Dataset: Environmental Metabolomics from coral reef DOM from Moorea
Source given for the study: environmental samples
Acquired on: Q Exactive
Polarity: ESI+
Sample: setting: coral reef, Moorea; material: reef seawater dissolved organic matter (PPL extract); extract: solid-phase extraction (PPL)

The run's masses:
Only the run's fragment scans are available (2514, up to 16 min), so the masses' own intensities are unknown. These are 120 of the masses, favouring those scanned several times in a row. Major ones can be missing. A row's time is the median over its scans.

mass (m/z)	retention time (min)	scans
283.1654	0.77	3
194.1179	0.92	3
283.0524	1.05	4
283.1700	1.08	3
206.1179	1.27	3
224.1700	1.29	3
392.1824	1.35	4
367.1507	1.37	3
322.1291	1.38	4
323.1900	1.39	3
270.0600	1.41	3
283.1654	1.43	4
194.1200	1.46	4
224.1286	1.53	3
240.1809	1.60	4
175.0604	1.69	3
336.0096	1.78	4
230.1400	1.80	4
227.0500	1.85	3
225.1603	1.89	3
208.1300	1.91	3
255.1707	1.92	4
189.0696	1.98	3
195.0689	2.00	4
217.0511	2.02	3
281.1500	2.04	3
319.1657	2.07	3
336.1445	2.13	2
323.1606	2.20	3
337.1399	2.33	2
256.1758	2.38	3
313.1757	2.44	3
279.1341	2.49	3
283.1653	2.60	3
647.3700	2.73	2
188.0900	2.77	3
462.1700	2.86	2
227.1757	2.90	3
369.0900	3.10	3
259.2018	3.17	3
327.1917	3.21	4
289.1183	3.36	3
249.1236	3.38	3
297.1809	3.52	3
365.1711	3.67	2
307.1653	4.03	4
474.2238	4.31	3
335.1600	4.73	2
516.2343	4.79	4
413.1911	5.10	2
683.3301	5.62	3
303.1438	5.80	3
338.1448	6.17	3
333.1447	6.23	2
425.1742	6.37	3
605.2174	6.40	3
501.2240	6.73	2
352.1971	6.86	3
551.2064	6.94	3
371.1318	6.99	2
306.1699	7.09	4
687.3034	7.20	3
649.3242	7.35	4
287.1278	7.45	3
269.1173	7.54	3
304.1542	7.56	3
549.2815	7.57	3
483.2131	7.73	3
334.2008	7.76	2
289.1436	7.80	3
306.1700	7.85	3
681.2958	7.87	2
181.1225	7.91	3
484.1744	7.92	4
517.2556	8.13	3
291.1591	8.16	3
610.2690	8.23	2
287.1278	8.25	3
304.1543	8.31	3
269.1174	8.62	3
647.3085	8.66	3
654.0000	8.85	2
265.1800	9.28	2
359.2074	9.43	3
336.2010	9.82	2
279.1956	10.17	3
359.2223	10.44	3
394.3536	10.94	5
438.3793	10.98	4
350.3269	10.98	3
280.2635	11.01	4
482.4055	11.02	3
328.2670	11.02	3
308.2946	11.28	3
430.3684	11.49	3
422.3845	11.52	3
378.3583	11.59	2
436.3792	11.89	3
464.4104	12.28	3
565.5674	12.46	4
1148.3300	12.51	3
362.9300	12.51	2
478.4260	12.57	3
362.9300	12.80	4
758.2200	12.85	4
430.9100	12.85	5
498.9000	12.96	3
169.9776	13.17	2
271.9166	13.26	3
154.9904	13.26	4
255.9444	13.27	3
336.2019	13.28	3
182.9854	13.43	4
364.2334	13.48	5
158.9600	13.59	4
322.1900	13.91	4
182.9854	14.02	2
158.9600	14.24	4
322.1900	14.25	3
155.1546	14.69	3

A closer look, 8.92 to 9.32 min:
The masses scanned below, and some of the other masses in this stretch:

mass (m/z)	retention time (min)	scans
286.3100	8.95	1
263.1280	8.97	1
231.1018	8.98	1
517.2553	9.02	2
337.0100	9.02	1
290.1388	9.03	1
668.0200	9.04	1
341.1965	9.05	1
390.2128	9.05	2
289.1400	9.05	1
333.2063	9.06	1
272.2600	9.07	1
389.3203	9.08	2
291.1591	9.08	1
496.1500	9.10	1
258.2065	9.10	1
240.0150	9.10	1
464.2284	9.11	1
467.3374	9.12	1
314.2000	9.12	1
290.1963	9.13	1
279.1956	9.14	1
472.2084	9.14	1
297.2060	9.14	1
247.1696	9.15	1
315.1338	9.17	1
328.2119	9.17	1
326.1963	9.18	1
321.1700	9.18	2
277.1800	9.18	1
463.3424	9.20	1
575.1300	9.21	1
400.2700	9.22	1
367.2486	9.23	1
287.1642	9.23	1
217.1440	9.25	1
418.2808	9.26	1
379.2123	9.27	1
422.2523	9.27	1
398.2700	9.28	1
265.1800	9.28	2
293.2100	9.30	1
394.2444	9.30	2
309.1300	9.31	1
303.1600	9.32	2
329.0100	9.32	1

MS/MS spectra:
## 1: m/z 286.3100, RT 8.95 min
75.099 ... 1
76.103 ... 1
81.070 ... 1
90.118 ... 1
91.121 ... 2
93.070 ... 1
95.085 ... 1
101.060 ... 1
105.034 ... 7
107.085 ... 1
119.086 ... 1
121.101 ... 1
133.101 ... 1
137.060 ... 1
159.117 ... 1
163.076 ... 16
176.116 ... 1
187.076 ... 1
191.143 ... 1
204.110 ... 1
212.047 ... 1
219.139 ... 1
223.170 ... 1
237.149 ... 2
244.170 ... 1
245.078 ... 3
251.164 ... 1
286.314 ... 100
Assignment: Fragments with one fitting formula: 81.070 C6H9+. Formula: undetermined. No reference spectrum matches.

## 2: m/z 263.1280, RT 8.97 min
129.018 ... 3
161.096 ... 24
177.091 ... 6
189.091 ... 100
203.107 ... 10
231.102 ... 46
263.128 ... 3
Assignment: Ion formula C15H19O4+; adduct and structure open.
Peak formulas, by exact mass:
  161.096 C11H13O+
  177.091 C11H13O2+
  189.091 C12H13O2+
  203.107 C13H15O2+
  231.102 C14H15O3+
  263.128 precursor

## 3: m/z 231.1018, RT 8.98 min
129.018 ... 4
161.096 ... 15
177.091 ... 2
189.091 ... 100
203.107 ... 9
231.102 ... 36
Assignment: Ion formula C14H15O3+; adduct and structure open.
Peak formulas, by exact mass:
  161.096 C11H13O+
  189.091 C12H13O2+
  203.107 C13H15O2+
  231.102 precursor

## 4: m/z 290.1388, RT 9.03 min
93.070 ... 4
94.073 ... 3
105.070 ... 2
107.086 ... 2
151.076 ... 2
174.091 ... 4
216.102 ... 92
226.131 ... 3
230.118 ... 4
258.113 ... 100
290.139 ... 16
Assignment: Likely formula C16H19NO4 ([M+H]+, ion C16H20NO4+).
Peak formulas, by exact mass:
  93.070 C7H9+
  216.102 C13H14NO2+
  230.118 C14H16NO2+
  258.113 C15H16NO3+
  290.139 precursor

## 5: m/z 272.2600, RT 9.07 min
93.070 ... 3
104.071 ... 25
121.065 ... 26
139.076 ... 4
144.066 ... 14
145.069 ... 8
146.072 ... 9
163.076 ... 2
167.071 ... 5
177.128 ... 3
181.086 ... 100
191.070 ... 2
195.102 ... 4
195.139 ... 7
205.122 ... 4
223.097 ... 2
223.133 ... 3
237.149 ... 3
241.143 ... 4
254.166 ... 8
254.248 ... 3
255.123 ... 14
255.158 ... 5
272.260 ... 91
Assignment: Tentative composition C16H34NO2+. A better scan would help confirm this.

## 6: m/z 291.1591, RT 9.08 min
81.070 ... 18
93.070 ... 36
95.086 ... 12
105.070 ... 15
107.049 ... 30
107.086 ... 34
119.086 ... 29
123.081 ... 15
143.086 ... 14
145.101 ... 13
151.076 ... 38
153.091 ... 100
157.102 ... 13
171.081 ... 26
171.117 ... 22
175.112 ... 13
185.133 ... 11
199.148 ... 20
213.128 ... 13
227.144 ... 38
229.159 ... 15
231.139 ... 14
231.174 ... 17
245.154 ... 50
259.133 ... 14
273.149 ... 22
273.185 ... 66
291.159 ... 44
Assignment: Ion formula C17H23O4+; adduct and structure open.
Peak formulas, by exact mass:
  81.070 C6H9+
  93.070 C7H9+
  95.086 C7H11+
  105.070 C8H9+
  107.049 C7H7O+
  107.086 C8H11+
  119.086 C9H11+
  123.081 C8H11O+
  143.086 C11H11+
  145.101 C11H13+
  151.076 C9H11O2+
  153.091 C9H13O2+
  157.102 C12H13+
  171.081 C12H11O+
  171.117 C13H15+
  175.112 C12H15O+
  185.133 C14H17+
  199.148 C15H19+
  213.128 C15H17O+
  227.144 C16H19O+
  229.159 C16H21O+
  231.139 C15H19O2+
  245.154 C16H21O2+
  259.133 C16H19O3+
  273.149 C17H21O3+
  291.159 precursor

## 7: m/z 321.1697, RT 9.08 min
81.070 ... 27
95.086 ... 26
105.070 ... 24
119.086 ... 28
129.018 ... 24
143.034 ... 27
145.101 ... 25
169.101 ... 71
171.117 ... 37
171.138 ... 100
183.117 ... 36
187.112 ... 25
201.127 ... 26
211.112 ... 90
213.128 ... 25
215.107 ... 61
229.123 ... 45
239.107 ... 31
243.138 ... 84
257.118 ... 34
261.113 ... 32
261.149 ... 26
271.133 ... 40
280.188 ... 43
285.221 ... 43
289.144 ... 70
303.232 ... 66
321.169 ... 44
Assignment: Likely formula C18H24O5 ([M+H]+, ion C18H25O5+).
Peak formulas, by exact mass:
  81.070 C6H9+
  95.086 C7H11+
  105.070 C8H9+
  119.086 C9H11+
  129.018 C5H5O4+
  143.034 C6H7O4+
  145.101 C11H13+
  169.101 C13H13+
  171.117 C13H15+
  171.138 C10H19O2+
  183.117 C14H15+
  187.112 C13H15O+
  201.127 C14H17O+
  211.112 C15H15O+
  213.128 C15H17O+
  215.107 C14H15O2+
  229.123 C15H17O2+
  239.107 C16H15O2+
  243.138 C16H19O2+
  257.118 C16H17O3+
  261.113 C15H17O4+
  261.149 C16H21O3+
  271.133 C17H19O3+
  289.144 C17H21O4+
  321.169 precursor

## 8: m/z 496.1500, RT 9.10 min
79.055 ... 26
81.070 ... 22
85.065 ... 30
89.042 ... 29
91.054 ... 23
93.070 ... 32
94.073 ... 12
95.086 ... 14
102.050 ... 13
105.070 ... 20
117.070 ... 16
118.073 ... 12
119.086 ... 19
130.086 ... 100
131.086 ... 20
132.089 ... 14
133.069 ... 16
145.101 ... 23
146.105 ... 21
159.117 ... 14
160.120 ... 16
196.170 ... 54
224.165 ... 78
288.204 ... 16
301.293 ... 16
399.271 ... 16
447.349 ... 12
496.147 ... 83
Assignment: Fragments with one fitting formula: 159.117 C12H15+, 145.101 C11H13+, 131.086 C10H11+, 130.086 C6H12NO2+, 119.086 C9H11+, 117.070 C9H9+, 105.070 C8H9+, 95.086 C7H11+, 93.070 C7H9+, 91.054 C7H7+, 85.065 C5H9O+, 81.070 C6H9+, 79.055 C6H7+. Formula: undetermined. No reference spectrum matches.

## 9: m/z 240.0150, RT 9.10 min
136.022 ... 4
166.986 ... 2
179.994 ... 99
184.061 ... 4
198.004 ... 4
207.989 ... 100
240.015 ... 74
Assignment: [M+H]+ of C10H9NO2S2, probably methyl 2-(1,3-benzothiazol-2-ylsulfanyl)acetate, COC(=O)CSc1nc2ccccc2s1. Class: Benzothiazoles.
Peak formulas, by exact mass:
  136.022 C7H6NS+
  179.994 C8H6NS2+
  198.004 C8H8NOS2+
  207.989 C9H6NOS2+
  240.015 precursor
Candidates for C10H9NO2S2 [M+H]+, with the chance of each:
  methyl 2-(1,3-benzothiazol-2-ylsulfanyl)acetate, COC(=O)CSc1nc2ccccc2s1 0.80
  none of these 0.20

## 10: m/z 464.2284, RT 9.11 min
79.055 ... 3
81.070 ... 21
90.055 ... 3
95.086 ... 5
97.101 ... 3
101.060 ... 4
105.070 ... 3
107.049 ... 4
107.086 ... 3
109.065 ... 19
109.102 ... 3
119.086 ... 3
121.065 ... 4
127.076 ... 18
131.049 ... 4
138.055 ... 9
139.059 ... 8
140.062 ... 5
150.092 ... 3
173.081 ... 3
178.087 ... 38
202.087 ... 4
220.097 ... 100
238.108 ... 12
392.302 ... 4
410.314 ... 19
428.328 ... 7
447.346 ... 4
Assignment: Likely formula C24H33NO8 ([M+H]+, ion C24H34NO8+).
Peak formulas, by exact mass:
  81.070 C6H9+
  95.086 C7H11+
  107.049 C7H7O+
  109.065 C7H9O+
  121.065 C8H9O+
  127.076 C7H11O2+
  131.049 C9H7O+
  138.055 C7H8NO2+
  178.087 C10H12NO2+
  220.097 C12H14NO3+
  238.108 C12H16NO4+

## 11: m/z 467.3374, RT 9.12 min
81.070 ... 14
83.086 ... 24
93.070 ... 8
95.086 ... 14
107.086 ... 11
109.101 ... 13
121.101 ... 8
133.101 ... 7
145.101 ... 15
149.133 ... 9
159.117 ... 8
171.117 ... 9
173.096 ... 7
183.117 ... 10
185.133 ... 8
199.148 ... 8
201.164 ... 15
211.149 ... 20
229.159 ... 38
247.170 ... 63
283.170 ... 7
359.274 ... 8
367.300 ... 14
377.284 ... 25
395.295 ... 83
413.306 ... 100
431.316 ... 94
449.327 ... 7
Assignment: Likely formula C27H46O6 ([M+H]+, ion C27H47O6+). Class: Steroids and steroid derivatives.
Peak formulas, by exact mass:
  81.070 C6H9+
  83.086 C6H11+
  93.070 C7H9+
  95.086 C7H11+
  107.086 C8H11+
  109.101 C8H13+
  121.101 C9H13+
  133.101 C10H13+
  145.101 C11H13+
  149.133 C11H17+
  159.117 C12H15+
  171.117 C13H15+
  173.096 C12H13O+
  183.117 C14H15+
  185.133 C14H17+
  199.148 C15H19+
  201.164 C15H21+
  211.149 C16H19+
  229.159 C16H21O+
  247.170 C16H23O2+
  367.300 C26H39O+
  377.284 C27H37O+
  395.295 C27H39O2+
  413.306 C27H41O3+
  431.316 C27H43O4+
  449.327 C27H45O5+

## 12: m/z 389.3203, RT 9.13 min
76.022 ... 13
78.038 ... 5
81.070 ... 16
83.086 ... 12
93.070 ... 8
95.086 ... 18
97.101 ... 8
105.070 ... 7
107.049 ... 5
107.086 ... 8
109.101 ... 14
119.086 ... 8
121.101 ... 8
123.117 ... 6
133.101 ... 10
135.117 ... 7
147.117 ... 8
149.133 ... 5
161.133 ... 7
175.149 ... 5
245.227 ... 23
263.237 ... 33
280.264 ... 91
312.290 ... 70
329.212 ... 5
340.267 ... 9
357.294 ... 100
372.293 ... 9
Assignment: Mass differences fit CH4O to 357.294. Fragments with one fitting formula: 161.133 C12H17+, 147.117 C11H15+, 135.117 C10H15+, 133.101 C10H13+, 123.117 C9H15+, 121.101 C9H13+, 119.086 C9H11+, 109.101 C8H13+, 107.086 C8H11+, 107.049 C7H7O+, 105.070 C8H9+, 97.101 C7H13+, 95.086 C7H11+, 93.070 C7H9+, 83.086 C6H11+, 81.070 C6H9+. Ranked ion formulas (unconfirmed): C21H45N2O2S+, score 0.32. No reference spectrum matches.

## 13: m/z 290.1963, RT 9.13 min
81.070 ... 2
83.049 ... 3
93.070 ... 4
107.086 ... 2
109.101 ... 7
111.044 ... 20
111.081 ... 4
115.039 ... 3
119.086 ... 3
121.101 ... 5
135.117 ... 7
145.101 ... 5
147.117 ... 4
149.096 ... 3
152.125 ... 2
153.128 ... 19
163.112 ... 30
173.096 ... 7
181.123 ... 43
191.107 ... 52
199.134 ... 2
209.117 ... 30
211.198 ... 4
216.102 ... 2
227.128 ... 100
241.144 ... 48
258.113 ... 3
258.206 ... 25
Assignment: Ion formula C14H28NO5+; adduct and structure open.
Peak formulas, by exact mass:
  109.101 C8H13+
  111.044 C6H7O2+
  121.101 C9H13+
  135.117 C10H15+
  145.101 C11H13+
  153.128 C10H17O+
  163.112 C11H15O+
  173.096 C12H13O+
  181.123 C11H17O2+
  191.107 C12H15O2+
  209.117 C12H17O3+
  227.128 C12H19O4+
  241.144 C13H21O4+

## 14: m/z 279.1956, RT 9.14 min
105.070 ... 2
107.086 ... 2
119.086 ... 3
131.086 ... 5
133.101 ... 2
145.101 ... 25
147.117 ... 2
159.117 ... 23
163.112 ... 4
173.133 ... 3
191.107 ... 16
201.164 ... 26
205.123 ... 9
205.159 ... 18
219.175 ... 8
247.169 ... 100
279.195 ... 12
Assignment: Ion formula C17H27O3+; adduct and structure open.
Peak formulas, by exact mass:
  131.086 C10H11+
  145.101 C11H13+
  159.117 C12H15+
  191.107 C12H15O2+
  201.164 C15H21+
  205.123 C13H17O2+
  205.159 C14H21O+
  219.175 C15H23O+
  247.169 C16H23O2+
  279.195 precursor

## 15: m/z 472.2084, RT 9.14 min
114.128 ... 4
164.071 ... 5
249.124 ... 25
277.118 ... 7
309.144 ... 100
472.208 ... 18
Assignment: Tentative composition C24H30N3O7+.
Peak formulas, by exact mass:
  114.128 C7H16N+
  164.071 C9H10NO2+
  249.124 C13H17N2O3+
  277.118 C14H17N2O4+
  309.144 C15H21N2O5+
  472.208 precursor

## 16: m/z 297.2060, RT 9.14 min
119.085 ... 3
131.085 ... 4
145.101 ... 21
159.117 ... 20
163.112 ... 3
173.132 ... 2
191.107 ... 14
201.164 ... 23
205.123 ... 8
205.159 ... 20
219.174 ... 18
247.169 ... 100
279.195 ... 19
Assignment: Ion formula C17H29O4+; adduct and structure open.
Peak formulas, by exact mass:
  145.101 C11H13+
  159.117 C12H15+
  201.164 C15H21+
  205.159 C14H21O+
  219.174 C15H23O+
  247.169 C16H23O2+
  279.195 C17H27O3+

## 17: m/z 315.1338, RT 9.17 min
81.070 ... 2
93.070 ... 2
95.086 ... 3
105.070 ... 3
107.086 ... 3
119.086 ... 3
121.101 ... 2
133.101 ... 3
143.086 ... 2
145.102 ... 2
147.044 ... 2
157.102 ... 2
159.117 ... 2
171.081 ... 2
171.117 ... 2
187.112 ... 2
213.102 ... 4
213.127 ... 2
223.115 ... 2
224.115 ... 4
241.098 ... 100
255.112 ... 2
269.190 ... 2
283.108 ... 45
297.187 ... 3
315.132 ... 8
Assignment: Likely formula C17H18N2O4 ([M+H]+, ion C17H19N2O4+).
Peak formulas, by exact mass:
  213.102 C13H13N2O+
  241.098 C14H13N2O2+
  283.108 C16H15N2O3+
  315.132 precursor

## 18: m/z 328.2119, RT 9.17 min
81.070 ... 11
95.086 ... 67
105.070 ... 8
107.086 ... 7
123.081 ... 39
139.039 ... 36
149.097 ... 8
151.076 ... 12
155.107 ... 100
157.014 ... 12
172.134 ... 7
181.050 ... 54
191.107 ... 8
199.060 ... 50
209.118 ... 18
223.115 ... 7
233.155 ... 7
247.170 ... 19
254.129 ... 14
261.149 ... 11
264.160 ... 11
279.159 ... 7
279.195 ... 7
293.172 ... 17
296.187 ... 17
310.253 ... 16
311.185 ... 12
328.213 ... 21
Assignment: Likely formula C17H26O5 ([M+NH4]+, ion C17H30NO5+).
Peak formulas, by exact mass:
  81.070 C6H9+
  95.086 C7H11+
  105.070 C8H9+
  107.086 C8H11+
  123.081 C8H11O+
  139.039 C7H7O3+
  149.097 C10H13O+
  151.076 C9H11O2+
  155.107 C9H15O2+
  157.014 C6H5O5+
  172.134 C9H18NO2+
  199.060 C9H11O5+
  209.118 C12H17O3+
  233.155 C15H21O2+
  247.170 C16H23O2+
  261.149 C16H21O3+
  264.160 C15H22NO3+
  279.159 C16H23O4+
  296.187 C16H26NO4+
  311.185 C17H27O5+
  328.213 precursor

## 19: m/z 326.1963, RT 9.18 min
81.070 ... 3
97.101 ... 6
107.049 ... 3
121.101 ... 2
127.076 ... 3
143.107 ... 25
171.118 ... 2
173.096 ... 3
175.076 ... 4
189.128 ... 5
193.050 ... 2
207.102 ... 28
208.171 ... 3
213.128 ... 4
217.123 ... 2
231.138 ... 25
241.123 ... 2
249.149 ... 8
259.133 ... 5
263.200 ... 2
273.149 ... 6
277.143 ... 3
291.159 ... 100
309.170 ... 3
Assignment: Ion formula C17H28NO5+; adduct and structure open.
Peak formulas, by exact mass:
  97.101 C7H13+
  143.107 C8H15O2+
  189.128 C13H17O+
  207.102 C12H15O3+
  231.138 C15H19O2+
  249.149 C15H21O3+
  259.133 C16H19O3+
  273.149 C17H21O3+
  291.159 C17H23O4+

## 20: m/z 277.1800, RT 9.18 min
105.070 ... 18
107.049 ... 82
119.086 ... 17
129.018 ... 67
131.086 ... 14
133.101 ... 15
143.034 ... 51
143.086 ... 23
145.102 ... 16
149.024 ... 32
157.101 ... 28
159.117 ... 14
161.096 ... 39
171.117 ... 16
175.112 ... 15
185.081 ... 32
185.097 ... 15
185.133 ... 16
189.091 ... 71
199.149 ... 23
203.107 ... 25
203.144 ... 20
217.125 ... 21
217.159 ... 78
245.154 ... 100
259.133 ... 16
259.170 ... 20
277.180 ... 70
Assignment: Tentative composition C17H25O3+.
Peak formulas, by exact mass:
  105.070 C8H9+
  107.049 C7H7O+
  119.086 C9H11+
  131.086 C10H11+
  133.101 C10H13+
  143.086 C11H11+
  145.102 C11H13+
  149.024 C8H5O3+
  157.101 C12H13+
  159.117 C12H15+
  161.096 C11H13O+
  171.117 C13H15+
  175.112 C12H15O+
  185.133 C14H17+
  189.091 C12H13O2+
  199.149 C15H19+
  203.107 C13H15O2+
  203.144 C14H19O+
  217.159 C15H21O+
  245.154 C16H21O2+
  259.170 C17H23O2+
  277.180 precursor

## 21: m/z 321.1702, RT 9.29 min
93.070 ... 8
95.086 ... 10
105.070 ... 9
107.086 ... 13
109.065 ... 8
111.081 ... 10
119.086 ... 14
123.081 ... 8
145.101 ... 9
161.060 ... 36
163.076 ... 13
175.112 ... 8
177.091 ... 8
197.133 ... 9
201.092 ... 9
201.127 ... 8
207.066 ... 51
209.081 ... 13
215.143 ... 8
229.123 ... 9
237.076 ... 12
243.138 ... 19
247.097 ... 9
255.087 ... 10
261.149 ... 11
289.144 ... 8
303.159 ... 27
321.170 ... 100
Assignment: Ion formula C18H25O5+; adduct and structure open.
Peak formulas, by exact mass:
  93.070 C7H9+
  95.086 C7H11+
  105.070 C8H9+
  107.086 C8H11+
  109.065 C7H9O+
  111.081 C7H11O+
  119.086 C9H11+
  123.081 C8H11O+
  145.101 C11H13+
  161.060 C10H9O2+
  163.076 C10H11O2+
  175.112 C12H15O+
  177.091 C11H13O2+
  197.133 C15H17+
  201.092 C13H13O2+
  201.127 C14H17O+
  207.066 C11H11O4+
  209.081 C11H13O4+
  215.143 C15H19O+
  229.123 C15H17O2+
  237.076 C12H13O5+
  243.138 C16H19O2+
  247.097 C14H15O4+
  261.149 C16H21O3+
  289.144 C17H21O4+
  303.159 C18H23O4+
  321.170 precursor

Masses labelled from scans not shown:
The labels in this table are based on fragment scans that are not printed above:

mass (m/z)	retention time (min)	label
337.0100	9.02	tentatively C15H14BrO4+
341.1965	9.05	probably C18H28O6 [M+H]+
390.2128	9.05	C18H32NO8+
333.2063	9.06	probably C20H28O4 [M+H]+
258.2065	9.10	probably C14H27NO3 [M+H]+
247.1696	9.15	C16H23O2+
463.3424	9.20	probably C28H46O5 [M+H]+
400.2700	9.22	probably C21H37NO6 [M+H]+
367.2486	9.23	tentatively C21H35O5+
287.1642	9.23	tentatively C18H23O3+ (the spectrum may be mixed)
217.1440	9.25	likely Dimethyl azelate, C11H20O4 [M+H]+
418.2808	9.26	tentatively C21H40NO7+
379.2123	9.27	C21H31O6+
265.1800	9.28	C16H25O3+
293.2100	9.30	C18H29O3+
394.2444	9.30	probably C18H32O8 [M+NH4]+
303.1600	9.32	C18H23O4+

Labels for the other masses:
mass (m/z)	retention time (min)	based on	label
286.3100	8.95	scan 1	not assigned
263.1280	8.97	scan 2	C15H19O4+
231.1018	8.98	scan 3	C14H15O3+
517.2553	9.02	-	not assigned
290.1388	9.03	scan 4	probably C16H19NO4 [M+H]+
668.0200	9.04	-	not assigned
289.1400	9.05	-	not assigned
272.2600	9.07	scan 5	tentatively C16H34NO2+
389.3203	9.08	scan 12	not assigned
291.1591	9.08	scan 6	C17H23O4+
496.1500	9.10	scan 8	not assigned
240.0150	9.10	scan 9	likely methyl 2-(1,3-benzothiazol-2-ylsulfanyl)acetate, C10H9NO2S2 [M+H]+, usually a lab contaminant
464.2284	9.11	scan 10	probably C24H33NO8 [M+H]+
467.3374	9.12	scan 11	probably C27H46O6 [M+H]+
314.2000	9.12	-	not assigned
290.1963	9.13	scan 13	C14H28NO5+
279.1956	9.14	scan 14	C17H27O3+
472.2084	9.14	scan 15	tentatively C24H30N3O7+
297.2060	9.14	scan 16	C17H29O4+
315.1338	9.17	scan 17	probably C17H18N2O4 [M+H]+
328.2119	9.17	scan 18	probably C17H26O5 [M+NH4]+
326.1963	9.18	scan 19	C17H28NO5+
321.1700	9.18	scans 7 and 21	probably C18H24O5 [M+H]+
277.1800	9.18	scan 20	tentatively C17H25O3+
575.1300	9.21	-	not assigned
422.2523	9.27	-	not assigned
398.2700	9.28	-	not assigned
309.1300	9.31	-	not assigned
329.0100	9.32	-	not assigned